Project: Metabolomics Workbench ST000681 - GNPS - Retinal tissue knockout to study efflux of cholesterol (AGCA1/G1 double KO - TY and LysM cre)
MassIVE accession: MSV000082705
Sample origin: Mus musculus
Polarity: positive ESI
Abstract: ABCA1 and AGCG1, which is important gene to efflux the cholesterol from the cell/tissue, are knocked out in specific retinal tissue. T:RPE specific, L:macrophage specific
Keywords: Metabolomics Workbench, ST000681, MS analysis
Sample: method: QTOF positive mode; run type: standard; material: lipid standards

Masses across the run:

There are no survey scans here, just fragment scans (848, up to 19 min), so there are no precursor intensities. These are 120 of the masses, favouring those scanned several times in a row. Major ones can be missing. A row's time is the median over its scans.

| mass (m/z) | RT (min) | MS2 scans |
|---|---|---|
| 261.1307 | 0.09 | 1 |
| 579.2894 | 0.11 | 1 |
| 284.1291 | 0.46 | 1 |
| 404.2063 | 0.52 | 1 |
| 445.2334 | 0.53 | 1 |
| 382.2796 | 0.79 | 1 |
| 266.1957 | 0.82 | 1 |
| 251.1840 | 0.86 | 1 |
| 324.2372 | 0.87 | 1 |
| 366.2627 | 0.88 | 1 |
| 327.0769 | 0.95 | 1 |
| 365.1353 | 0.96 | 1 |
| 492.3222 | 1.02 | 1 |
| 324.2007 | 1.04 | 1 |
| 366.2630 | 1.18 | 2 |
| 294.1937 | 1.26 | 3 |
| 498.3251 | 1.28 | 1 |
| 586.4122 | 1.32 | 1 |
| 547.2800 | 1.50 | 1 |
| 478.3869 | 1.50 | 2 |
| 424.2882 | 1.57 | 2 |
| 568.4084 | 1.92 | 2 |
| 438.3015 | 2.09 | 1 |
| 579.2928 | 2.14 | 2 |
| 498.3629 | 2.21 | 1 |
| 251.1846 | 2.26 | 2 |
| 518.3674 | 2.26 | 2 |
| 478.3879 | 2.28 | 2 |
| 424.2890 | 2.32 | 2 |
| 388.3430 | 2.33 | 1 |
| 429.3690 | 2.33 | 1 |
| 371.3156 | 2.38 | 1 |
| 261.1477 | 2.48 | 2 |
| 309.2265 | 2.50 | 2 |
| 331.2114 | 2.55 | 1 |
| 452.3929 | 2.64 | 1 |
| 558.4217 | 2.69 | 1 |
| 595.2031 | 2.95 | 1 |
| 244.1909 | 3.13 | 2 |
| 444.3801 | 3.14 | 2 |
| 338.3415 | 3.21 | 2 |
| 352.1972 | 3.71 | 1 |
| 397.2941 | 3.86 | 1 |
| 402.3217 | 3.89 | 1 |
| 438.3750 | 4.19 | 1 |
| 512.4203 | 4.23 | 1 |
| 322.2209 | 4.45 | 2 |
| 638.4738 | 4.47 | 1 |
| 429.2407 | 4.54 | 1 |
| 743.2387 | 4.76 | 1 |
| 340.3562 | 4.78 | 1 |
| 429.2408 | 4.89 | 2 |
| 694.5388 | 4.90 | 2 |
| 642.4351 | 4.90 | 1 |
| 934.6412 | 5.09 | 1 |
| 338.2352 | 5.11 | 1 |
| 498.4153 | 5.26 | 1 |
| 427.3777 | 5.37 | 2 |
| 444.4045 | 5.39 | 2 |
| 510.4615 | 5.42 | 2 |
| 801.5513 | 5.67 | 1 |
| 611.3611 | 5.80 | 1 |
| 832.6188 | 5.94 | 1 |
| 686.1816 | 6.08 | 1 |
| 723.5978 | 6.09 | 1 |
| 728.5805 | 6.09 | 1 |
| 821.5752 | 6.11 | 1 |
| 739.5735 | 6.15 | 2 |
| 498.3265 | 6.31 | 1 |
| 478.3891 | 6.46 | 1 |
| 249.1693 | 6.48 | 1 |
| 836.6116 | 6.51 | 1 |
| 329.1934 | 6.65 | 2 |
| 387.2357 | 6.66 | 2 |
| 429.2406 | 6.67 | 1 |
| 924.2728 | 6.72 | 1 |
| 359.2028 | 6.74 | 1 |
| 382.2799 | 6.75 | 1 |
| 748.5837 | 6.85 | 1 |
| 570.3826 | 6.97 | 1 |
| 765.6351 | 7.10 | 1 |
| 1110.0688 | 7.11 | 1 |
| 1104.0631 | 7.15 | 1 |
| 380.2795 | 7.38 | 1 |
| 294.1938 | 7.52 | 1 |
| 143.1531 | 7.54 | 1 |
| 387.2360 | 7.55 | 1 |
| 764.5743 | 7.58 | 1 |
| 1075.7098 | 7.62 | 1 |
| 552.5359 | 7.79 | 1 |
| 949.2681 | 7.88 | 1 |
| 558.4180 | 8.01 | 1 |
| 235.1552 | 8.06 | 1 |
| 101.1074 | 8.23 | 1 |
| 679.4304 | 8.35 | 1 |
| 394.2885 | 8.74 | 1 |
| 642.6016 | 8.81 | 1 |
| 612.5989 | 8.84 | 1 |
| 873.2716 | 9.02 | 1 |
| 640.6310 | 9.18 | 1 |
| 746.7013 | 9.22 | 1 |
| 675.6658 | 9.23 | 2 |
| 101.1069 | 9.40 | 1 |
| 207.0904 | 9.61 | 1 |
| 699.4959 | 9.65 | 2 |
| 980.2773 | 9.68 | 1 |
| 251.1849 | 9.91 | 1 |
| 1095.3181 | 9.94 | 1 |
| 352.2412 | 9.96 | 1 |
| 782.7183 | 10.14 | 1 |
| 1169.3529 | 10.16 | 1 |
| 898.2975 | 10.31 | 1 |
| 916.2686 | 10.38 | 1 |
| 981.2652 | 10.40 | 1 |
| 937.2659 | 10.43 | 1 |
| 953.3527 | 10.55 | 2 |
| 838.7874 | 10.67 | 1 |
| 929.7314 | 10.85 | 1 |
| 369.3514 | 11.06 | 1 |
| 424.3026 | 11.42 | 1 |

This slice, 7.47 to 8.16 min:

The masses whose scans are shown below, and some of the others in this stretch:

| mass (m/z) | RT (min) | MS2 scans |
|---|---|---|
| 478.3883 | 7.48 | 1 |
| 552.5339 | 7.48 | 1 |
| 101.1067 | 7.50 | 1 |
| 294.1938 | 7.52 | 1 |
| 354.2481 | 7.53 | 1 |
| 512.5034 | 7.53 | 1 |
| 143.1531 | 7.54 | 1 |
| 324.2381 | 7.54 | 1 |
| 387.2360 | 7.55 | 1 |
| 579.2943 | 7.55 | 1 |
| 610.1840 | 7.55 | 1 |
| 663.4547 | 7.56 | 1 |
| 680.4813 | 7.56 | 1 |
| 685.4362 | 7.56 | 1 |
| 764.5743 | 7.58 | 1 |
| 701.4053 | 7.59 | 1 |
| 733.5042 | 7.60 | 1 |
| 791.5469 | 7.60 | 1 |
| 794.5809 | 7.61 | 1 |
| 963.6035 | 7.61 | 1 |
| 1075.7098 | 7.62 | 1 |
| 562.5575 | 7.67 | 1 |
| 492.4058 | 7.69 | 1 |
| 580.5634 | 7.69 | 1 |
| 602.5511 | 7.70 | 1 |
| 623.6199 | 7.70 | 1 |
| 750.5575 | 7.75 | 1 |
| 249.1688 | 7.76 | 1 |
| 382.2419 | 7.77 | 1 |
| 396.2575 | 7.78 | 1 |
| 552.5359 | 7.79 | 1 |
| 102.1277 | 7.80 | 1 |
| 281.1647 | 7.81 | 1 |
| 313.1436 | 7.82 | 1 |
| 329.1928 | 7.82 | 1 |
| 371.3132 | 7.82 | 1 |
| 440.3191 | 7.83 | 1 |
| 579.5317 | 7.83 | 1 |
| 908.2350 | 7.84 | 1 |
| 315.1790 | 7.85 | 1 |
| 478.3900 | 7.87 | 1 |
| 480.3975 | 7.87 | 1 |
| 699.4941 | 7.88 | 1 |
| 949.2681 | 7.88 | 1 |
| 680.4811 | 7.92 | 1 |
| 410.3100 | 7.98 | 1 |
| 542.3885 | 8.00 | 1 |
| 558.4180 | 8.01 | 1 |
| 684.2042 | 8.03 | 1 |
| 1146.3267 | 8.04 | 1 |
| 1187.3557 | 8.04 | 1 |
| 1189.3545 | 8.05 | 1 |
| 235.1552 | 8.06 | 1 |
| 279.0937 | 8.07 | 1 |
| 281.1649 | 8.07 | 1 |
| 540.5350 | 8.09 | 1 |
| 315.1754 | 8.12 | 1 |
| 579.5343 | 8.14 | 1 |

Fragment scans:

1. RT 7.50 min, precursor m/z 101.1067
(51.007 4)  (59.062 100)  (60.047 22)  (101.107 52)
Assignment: Likely formula C5H12N2 ([M+H]+, ion C5H13N2+). Much of the strong signal is not assigned to this ion.

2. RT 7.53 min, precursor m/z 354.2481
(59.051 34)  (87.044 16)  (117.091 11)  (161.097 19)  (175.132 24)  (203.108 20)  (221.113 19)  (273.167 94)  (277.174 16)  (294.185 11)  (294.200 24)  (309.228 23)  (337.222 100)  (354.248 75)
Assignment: Likely formula C16H32O7 ([M+NH4]+, ion C16H36NO7+). A better scan would help confirm this.
Peaks: 354.248: C16H36NO7+ precursor; 337.222: C16H33O7+ loss of NH3; 309.228: C15H33O6+ loss of CH3NO; 273.167: C14H25O5+; 175.132: C9H19O3+; 161.097: C11H13O+; 117.091: C6H13O2+; 87.044: C4H7O2+
Structure candidates for C16H32O7 [M+NH4]+, most likely first: CC(O)COC(C)COC(C)COC(C)COC(C)COC=O (in silico) 0.07; O=COCCCOCCCOCCCOCCCOCCCO (in silico) 0.03; other 0.90

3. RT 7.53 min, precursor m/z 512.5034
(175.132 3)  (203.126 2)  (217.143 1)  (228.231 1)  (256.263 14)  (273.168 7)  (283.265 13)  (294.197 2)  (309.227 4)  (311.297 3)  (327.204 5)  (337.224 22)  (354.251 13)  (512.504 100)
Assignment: Ion formula probably C32H66NO3+.

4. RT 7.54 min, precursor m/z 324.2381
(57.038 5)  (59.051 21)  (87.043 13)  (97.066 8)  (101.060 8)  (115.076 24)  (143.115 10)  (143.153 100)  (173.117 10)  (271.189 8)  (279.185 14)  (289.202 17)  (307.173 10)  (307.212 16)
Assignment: Ion formula probably C15H34NO6+. A better scan would help confirm this. Much of the strong signal is not assigned to this ion.

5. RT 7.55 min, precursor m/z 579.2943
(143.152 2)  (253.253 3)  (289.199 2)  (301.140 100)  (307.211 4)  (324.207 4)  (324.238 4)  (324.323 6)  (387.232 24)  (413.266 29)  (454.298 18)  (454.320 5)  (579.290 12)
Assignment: The ion is C32H44NaO8+. A better scan would help confirm this.
Peaks: 579.290: C32H44NaO8+ precursor; 307.211: C15H31O6+; 301.140: C16H22NaO4+

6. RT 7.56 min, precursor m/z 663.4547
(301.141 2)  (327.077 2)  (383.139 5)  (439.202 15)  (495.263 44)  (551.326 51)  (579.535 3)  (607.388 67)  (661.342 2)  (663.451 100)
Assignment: Putatively Tris(2,4-di-tert-butylphenyl)phosphate (C42H63O4P, [M+H]+): O(c1ccc(C(C)(C)C)cc1C(C)(C)C)P(=O)(Oc1ccc(C(C)(C)C)cc1C(C)(C)C)Oc1ccc(C(C)(C)C)cc1C(C)(C)C No standard was run, so an isomer is possible.
Peaks: 663.451: C42H64O4P+ precursor; 607.388: C38H56O4P+ loss of C4H8; 551.326: C34H48O4P+; 495.263: C30H40O4P+; 439.202: C26H32O4P+; 383.139: C22H24O4P+

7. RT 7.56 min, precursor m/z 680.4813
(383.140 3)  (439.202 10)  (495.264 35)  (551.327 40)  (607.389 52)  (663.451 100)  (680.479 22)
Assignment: Appears at about the same time as scan 6, and the two masses fit one molecule, C42H63O4P, as [M+H]+ there and [M+NH4]+ here. [M+NH4]+ of C42H63O4P, probably Tris(2,4-di-tert-butylphenyl)phosphate, CC(C)(C)c1ccc(OP(=O)(Oc2ccc(C(C)(C)C)cc2C(C)(C)C)Oc2ccc(C(C)(C)C)cc2C(C)(C)C)c(C(C)(C)C)c1. Class: Organic phosphoric acids and derivatives.
Peaks: 680.479: C42H67NO4P+ precursor; 663.451: C42H64O4P+ loss of NH3; 607.389: C38H56O4P+ loss of C4H11N; 551.327: C34H48O4P+; 495.264: C30H40O4P+; 439.202: C26H32O4P+
Structure candidates for C42H63O4P [M+NH4]+, most likely first: Tris(2,4-di-tert-butylphenyl)phosphate, CC(C)(C)c1ccc(OP(=O)(Oc2ccc(C(C)(C)C)cc2C(C)(C)C)Oc2ccc(C(C)(C)C)cc2C(C)(C)C)c(C(C)(C)C)c1 0.73; tris(3,5-ditert-butylphenyl) phosphate, CC(C)(C)c1cc(OP(=O)(Oc2cc(C(C)(C)C)cc(C(C)(C)C)c2)Oc2cc(C(C)(C)C)cc(C(C)(C)C)c2)cc(C(C)(C)C)c1 0.04; other 0.23

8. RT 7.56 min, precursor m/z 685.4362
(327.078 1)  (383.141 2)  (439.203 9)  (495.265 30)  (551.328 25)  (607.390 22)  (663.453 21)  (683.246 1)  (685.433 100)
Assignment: Comes out with scan 6, and together they fit one molecule, C42H63O4P, as [M+H]+ there and [M+Na]+ here. Tentative: Tris(2,4-di-tert-butylphenyl)phosphate (C42H63O4P, [M+Na]+), CC(C)(C)c1ccc(OP(=O)(Oc2ccc(C(C)(C)C)cc2C(C)(C)C)Oc2ccc(C(C)(C)C)cc2C(C)(C)C)c(C(C)(C)C)c1, or a close isomer. Belongs to Organic acids and derivatives > Organic phosphoric acids and derivatives.
Peaks: 685.433: C42H63NaO4P+ precursor; 439.203: C26H32O4P+; 383.141: C22H24O4P+

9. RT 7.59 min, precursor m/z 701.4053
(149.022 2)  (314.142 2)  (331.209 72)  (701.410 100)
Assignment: Elutes with scan 6, and the two masses fit one molecule, C42H63O4P, as [M+H]+ there and [M+K]+ here. So this ion is probably C42H63KO4P+.

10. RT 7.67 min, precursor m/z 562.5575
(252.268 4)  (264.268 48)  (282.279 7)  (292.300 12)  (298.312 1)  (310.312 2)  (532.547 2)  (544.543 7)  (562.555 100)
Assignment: The ion is C37H72NO2+. Class: Sphingolipids.
Peaks: 562.555: C37H72NO2+ precursor; 544.543: C37H70NO+ loss of H2O; 292.300: C20H38N+; 282.279: C18H36NO+; 264.268: C18H34N+; 252.268: C17H34N+

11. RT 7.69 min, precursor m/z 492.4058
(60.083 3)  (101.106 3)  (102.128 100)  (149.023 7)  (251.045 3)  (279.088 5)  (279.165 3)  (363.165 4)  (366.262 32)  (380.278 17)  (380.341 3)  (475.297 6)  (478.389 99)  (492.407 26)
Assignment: The ion is C30H54NO4+.
Peaks: 492.407: C30H54NO4+ precursor; 478.389: C29H52NO4+ loss of CH2; 380.278: C22H38NO4+; 366.262: C21H36NO4+; 149.023: C8H5O3+; 102.128: C6H16N+

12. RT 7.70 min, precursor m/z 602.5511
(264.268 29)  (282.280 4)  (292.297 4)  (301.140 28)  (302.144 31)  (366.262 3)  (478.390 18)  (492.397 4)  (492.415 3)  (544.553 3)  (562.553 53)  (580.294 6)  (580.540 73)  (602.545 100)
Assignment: The ion is C37H73NNaO3+. This ion alone may not settle the call.

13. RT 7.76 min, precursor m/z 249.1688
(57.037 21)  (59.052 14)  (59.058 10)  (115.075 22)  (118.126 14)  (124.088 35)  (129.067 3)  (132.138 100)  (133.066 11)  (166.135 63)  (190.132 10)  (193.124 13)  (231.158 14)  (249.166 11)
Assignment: Precursor loses H2O to 231.158. Small ions: 132.138 C7H18NO+. No formula scored well. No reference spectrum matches.

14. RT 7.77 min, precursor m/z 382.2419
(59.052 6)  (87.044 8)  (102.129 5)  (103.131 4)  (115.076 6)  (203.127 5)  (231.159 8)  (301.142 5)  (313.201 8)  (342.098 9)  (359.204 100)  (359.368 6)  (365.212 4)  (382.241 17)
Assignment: Small ions: 115.076 C6H11O2+, 87.044 C4H7O2+. No formula scored well. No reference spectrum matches.

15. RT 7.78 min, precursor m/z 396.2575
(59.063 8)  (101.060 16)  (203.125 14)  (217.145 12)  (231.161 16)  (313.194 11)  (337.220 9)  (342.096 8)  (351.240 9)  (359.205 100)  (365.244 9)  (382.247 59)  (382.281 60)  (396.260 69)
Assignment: Small ions: 101.060 C5H9O2+. No formula scored well. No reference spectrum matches.

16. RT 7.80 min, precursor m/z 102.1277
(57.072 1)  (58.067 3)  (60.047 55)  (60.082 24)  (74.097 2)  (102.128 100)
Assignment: Ion formula probably C6H16N+.

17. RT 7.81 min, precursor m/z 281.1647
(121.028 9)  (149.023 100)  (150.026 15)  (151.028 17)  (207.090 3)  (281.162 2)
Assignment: Likely formula C16H22O4 ([M+H]+, ion C16H23O4+). What was isolated is the M+2 isotope of that ion.

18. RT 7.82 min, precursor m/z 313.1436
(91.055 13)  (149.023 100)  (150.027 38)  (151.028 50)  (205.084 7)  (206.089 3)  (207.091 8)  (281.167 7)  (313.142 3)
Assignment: Likely Benzyl butyl phthalate, CCCCOC(=O)c1ccccc1C(=O)OCc1ccccc1 or a close isomer (C19H20O4, [M+H]+).
Peaks: 313.142: C19H21O4+ precursor; 149.023: C8H5O3+; 91.055: C7H7+
Structure candidates for C19H20O4 [M+H]+, most likely first: Benzyl butyl phthalate, CCCCOC(=O)c1ccccc1C(=O)OCc1ccccc1 0.19; 1-O-butyl 2-O-(3-methylphenyl) benzene-1,2-dicarboxylate, CCCCOC(=O)c1ccccc1C(=O)Oc1cccc(C)c1 0.06; 1-O-butyl 2-O-(2-methylphenyl) benzene-1,2-dicarboxylate, CCCCOC(=O)c1ccccc1C(=O)Oc1ccccc1C 0.03; other 0.72

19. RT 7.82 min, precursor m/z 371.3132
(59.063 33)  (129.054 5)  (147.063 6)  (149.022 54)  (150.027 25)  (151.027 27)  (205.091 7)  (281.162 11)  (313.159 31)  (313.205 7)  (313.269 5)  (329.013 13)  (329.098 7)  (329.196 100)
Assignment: Ion formula probably C22H43O4+. This spectrum alone may not be enough to confirm it. Much of the strong signal is not assigned to this ion.

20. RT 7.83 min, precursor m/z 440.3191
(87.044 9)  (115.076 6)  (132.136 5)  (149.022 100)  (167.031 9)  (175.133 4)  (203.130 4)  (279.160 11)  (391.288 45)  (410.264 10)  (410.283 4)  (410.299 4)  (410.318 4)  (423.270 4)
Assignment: Candidate ion formulas, none certain: C25H46NO3S+ 0.70. Top candidate: [M+H]+ of C25H45NO3S. Under C25H46NO3S+: assigned product ions: 175.133 C9H19O3+, 149.022 C8H5O3+, 115.076 C6H11O2+, 87.044 C4H7O2+. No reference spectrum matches.

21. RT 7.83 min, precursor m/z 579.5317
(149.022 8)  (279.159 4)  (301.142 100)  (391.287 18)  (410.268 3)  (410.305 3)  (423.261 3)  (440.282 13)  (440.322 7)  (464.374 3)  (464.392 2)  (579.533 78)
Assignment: Candidate ion formulas, none certain: C37H71O4+ 0.17. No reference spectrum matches.

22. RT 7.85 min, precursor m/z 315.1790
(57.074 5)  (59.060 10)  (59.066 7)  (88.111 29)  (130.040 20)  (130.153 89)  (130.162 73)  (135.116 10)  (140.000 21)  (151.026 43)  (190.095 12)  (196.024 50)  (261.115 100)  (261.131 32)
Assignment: Precursor loses C6H12O6 to 135.116. Small ions: 88.111 C5H14N+, 59.060 C2H7N2+. No formula scored well. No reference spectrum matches.

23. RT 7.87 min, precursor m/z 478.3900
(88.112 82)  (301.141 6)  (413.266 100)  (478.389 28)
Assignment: Ion formula probably C29H52NO4+. A better scan would help confirm this.

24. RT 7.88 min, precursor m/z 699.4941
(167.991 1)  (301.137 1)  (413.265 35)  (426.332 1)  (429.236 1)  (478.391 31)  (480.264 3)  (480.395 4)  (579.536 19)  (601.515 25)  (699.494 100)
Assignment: Ion formula probably C37H73NaO8P+. A better scan would help confirm this.
Peaks: 699.494: C37H73NaO8P+ precursor; 601.515: C37H70NaO4+ loss of H3PO4; 413.265: C19H42O7P+

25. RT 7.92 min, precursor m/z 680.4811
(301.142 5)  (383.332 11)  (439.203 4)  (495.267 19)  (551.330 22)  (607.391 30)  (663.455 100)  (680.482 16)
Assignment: [M+NH4]+ of C42H63O4P, probably Tris(2,4-di-tert-butylphenyl)phosphate, CC(C)(C)c1ccc(OP(=O)(Oc2ccc(C(C)(C)C)cc2C(C)(C)C)Oc2ccc(C(C)(C)C)cc2C(C)(C)C)c(C(C)(C)C)c1. Class: Organic phosphoric acids and derivatives.
Peaks: 680.482: C42H67NO4P+ precursor; 663.455: C42H64O4P+ loss of NH3; 607.391: C38H56O4P+ loss of C4H11N; 551.330: C34H48O4P+; 495.267: C30H40O4P+; 439.203: C26H32O4P+; 383.332: C27H43O+
Structure candidates for C42H63O4P [M+NH4]+, most likely first: Tris(2,4-di-tert-butylphenyl)phosphate, CC(C)(C)c1ccc(OP(=O)(Oc2ccc(C(C)(C)C)cc2C(C)(C)C)Oc2ccc(C(C)(C)C)cc2C(C)(C)C)c(C(C)(C)C)c1 0.73; tris(3,5-ditert-butylphenyl) phosphate, CC(C)(C)c1cc(OP(=O)(Oc2cc(C(C)(C)C)cc(C(C)(C)C)c2)Oc2cc(C(C)(C)C)cc(C(C)(C)C)c2)cc(C(C)(C)C)c1 0.04; other 0.23

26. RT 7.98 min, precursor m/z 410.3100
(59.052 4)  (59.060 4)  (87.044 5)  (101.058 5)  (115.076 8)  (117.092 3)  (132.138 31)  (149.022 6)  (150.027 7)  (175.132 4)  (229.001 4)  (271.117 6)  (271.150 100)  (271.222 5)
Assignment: Small ions: 132.138 C7H18NO+, 115.076 C6H11O2+, 87.044 C4H7O2+. No formula scored well. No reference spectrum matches.

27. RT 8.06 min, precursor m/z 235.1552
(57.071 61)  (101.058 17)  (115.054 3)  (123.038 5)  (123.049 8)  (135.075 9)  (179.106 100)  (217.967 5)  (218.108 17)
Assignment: Ion formula probably C11H23O5+. This spectrum alone may not be enough to confirm it.

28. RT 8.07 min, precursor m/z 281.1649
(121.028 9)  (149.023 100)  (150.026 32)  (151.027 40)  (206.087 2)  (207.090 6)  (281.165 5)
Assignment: Likely formula C16H22O4 ([M+H]+, ion C16H23O4+). What was isolated is the M+2 isotope of that ion.

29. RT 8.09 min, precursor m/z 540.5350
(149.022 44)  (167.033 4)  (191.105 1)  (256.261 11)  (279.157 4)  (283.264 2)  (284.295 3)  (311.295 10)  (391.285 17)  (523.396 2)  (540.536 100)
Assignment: Ion formula probably C34H70NO3+. This spectrum alone may not be enough to confirm it.

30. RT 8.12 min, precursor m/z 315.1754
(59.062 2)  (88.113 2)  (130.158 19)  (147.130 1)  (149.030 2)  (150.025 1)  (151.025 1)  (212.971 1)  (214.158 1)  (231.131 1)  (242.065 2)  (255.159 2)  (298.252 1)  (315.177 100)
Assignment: Small ions: 88.113 C5H14N+. No formula scored well. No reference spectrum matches.

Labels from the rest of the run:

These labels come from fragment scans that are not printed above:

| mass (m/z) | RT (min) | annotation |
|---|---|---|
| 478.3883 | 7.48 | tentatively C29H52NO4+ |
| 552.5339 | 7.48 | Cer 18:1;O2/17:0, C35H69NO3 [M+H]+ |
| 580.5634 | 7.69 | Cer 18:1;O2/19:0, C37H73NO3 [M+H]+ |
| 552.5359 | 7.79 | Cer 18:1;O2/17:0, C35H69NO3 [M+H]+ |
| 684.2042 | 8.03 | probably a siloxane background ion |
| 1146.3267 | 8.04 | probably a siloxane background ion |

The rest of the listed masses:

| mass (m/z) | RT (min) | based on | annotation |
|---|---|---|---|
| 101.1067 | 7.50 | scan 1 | probably C5H12N2 [M+H]+ (the spectrum may be mixed) |
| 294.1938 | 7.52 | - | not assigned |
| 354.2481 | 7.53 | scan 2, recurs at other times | probably C16H32O7 [M+NH4]+ (perhaps background, or a peak's tail) |
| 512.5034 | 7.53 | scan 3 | tentatively C32H66NO3+ |
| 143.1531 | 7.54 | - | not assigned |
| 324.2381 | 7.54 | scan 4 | tentatively C15H34NO6+ (the spectrum may be mixed) |
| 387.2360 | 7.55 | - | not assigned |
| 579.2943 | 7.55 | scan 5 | probably C32H44NaO8+ |
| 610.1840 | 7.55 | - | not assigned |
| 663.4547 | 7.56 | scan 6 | putatively Tris(2,4-di-tert-butylphenyl)phosphate, C42H63O4P [M+H]+, usually a lab contaminant |
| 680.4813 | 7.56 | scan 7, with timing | probably [M+NH4]+ of the molecule that gives 663.4547 (putatively Tris(2,4-di-tert-butylphenyl)phosphate), usually a lab contaminant |
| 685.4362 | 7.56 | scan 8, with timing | probably [M+Na]+ of the molecule that gives 663.4547 (putatively Tris(2,4-di-tert-butylphenyl)phosphate), usually a lab contaminant |
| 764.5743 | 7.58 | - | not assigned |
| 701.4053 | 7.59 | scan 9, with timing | probably [M+K]+ of the molecule that gives 663.4547 (putatively Tris(2,4-di-tert-butylphenyl)phosphate), usually a lab contaminant |
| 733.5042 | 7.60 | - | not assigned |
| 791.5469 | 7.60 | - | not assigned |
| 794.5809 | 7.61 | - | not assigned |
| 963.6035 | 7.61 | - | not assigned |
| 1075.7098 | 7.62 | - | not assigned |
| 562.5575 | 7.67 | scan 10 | C37H72NO2+ |
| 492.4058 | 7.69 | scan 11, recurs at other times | C30H54NO4+ (perhaps background, or a peak's tail) |
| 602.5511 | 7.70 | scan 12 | probably C37H73NNaO3+ |
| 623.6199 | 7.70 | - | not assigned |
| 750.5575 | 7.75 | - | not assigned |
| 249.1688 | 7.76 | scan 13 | not assigned |
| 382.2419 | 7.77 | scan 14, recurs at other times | not assigned (perhaps background, or a peak's tail) |
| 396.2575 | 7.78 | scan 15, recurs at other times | not assigned (perhaps background, or a peak's tail) |
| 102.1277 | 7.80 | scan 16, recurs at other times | tentatively C6H16N+ (perhaps background, or a peak's tail) |
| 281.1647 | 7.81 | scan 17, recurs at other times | perhaps an isotope peak of C16H23O4+ (perhaps background, or a peak's tail) |
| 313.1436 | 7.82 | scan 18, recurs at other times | likely Benzyl butyl phthalate or an isomer, C19H20O4 [M+H]+, usually a lab contaminant (perhaps background, or a peak's tail) |
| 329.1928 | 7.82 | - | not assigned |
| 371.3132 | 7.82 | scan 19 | tentatively C22H43O4+ (the spectrum may be mixed) |
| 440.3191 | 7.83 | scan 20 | not assigned |
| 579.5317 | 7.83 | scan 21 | not assigned |
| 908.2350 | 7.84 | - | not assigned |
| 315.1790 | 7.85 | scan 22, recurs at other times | not assigned (perhaps background, or a peak's tail) |
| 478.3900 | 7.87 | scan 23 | tentatively C29H52NO4+ |
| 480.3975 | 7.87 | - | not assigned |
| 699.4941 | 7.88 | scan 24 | tentatively C37H73NaO8P+ |
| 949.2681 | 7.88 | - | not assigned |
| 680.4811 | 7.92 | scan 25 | likely Tris(2,4-di-tert-butylphenyl)phosphate, C42H63O4P [M+NH4]+, usually a lab contaminant |
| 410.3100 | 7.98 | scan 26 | not assigned |
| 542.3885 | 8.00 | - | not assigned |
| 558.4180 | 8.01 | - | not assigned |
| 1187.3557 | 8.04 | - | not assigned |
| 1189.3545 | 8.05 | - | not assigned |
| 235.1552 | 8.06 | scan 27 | tentatively C11H23O5+ |
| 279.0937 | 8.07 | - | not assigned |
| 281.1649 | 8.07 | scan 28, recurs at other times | perhaps an isotope peak of C16H23O4+ (perhaps background, or a peak's tail) |
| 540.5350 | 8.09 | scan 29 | tentatively C34H70NO3+ |
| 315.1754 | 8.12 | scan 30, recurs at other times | not assigned (perhaps background, or a peak's tail) |
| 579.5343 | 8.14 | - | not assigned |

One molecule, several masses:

- At 7.56 min, 4 masses probably come from one molecule, putatively Tris(2,4-di-tert-butylphenyl)phosphate (C42H63O4P), usually a lab contaminant: 663.4547 [M+H]+, 685.4362 [M+Na]+, 680.4813 [M+NH4]+ and 701.4053 [M+K]+.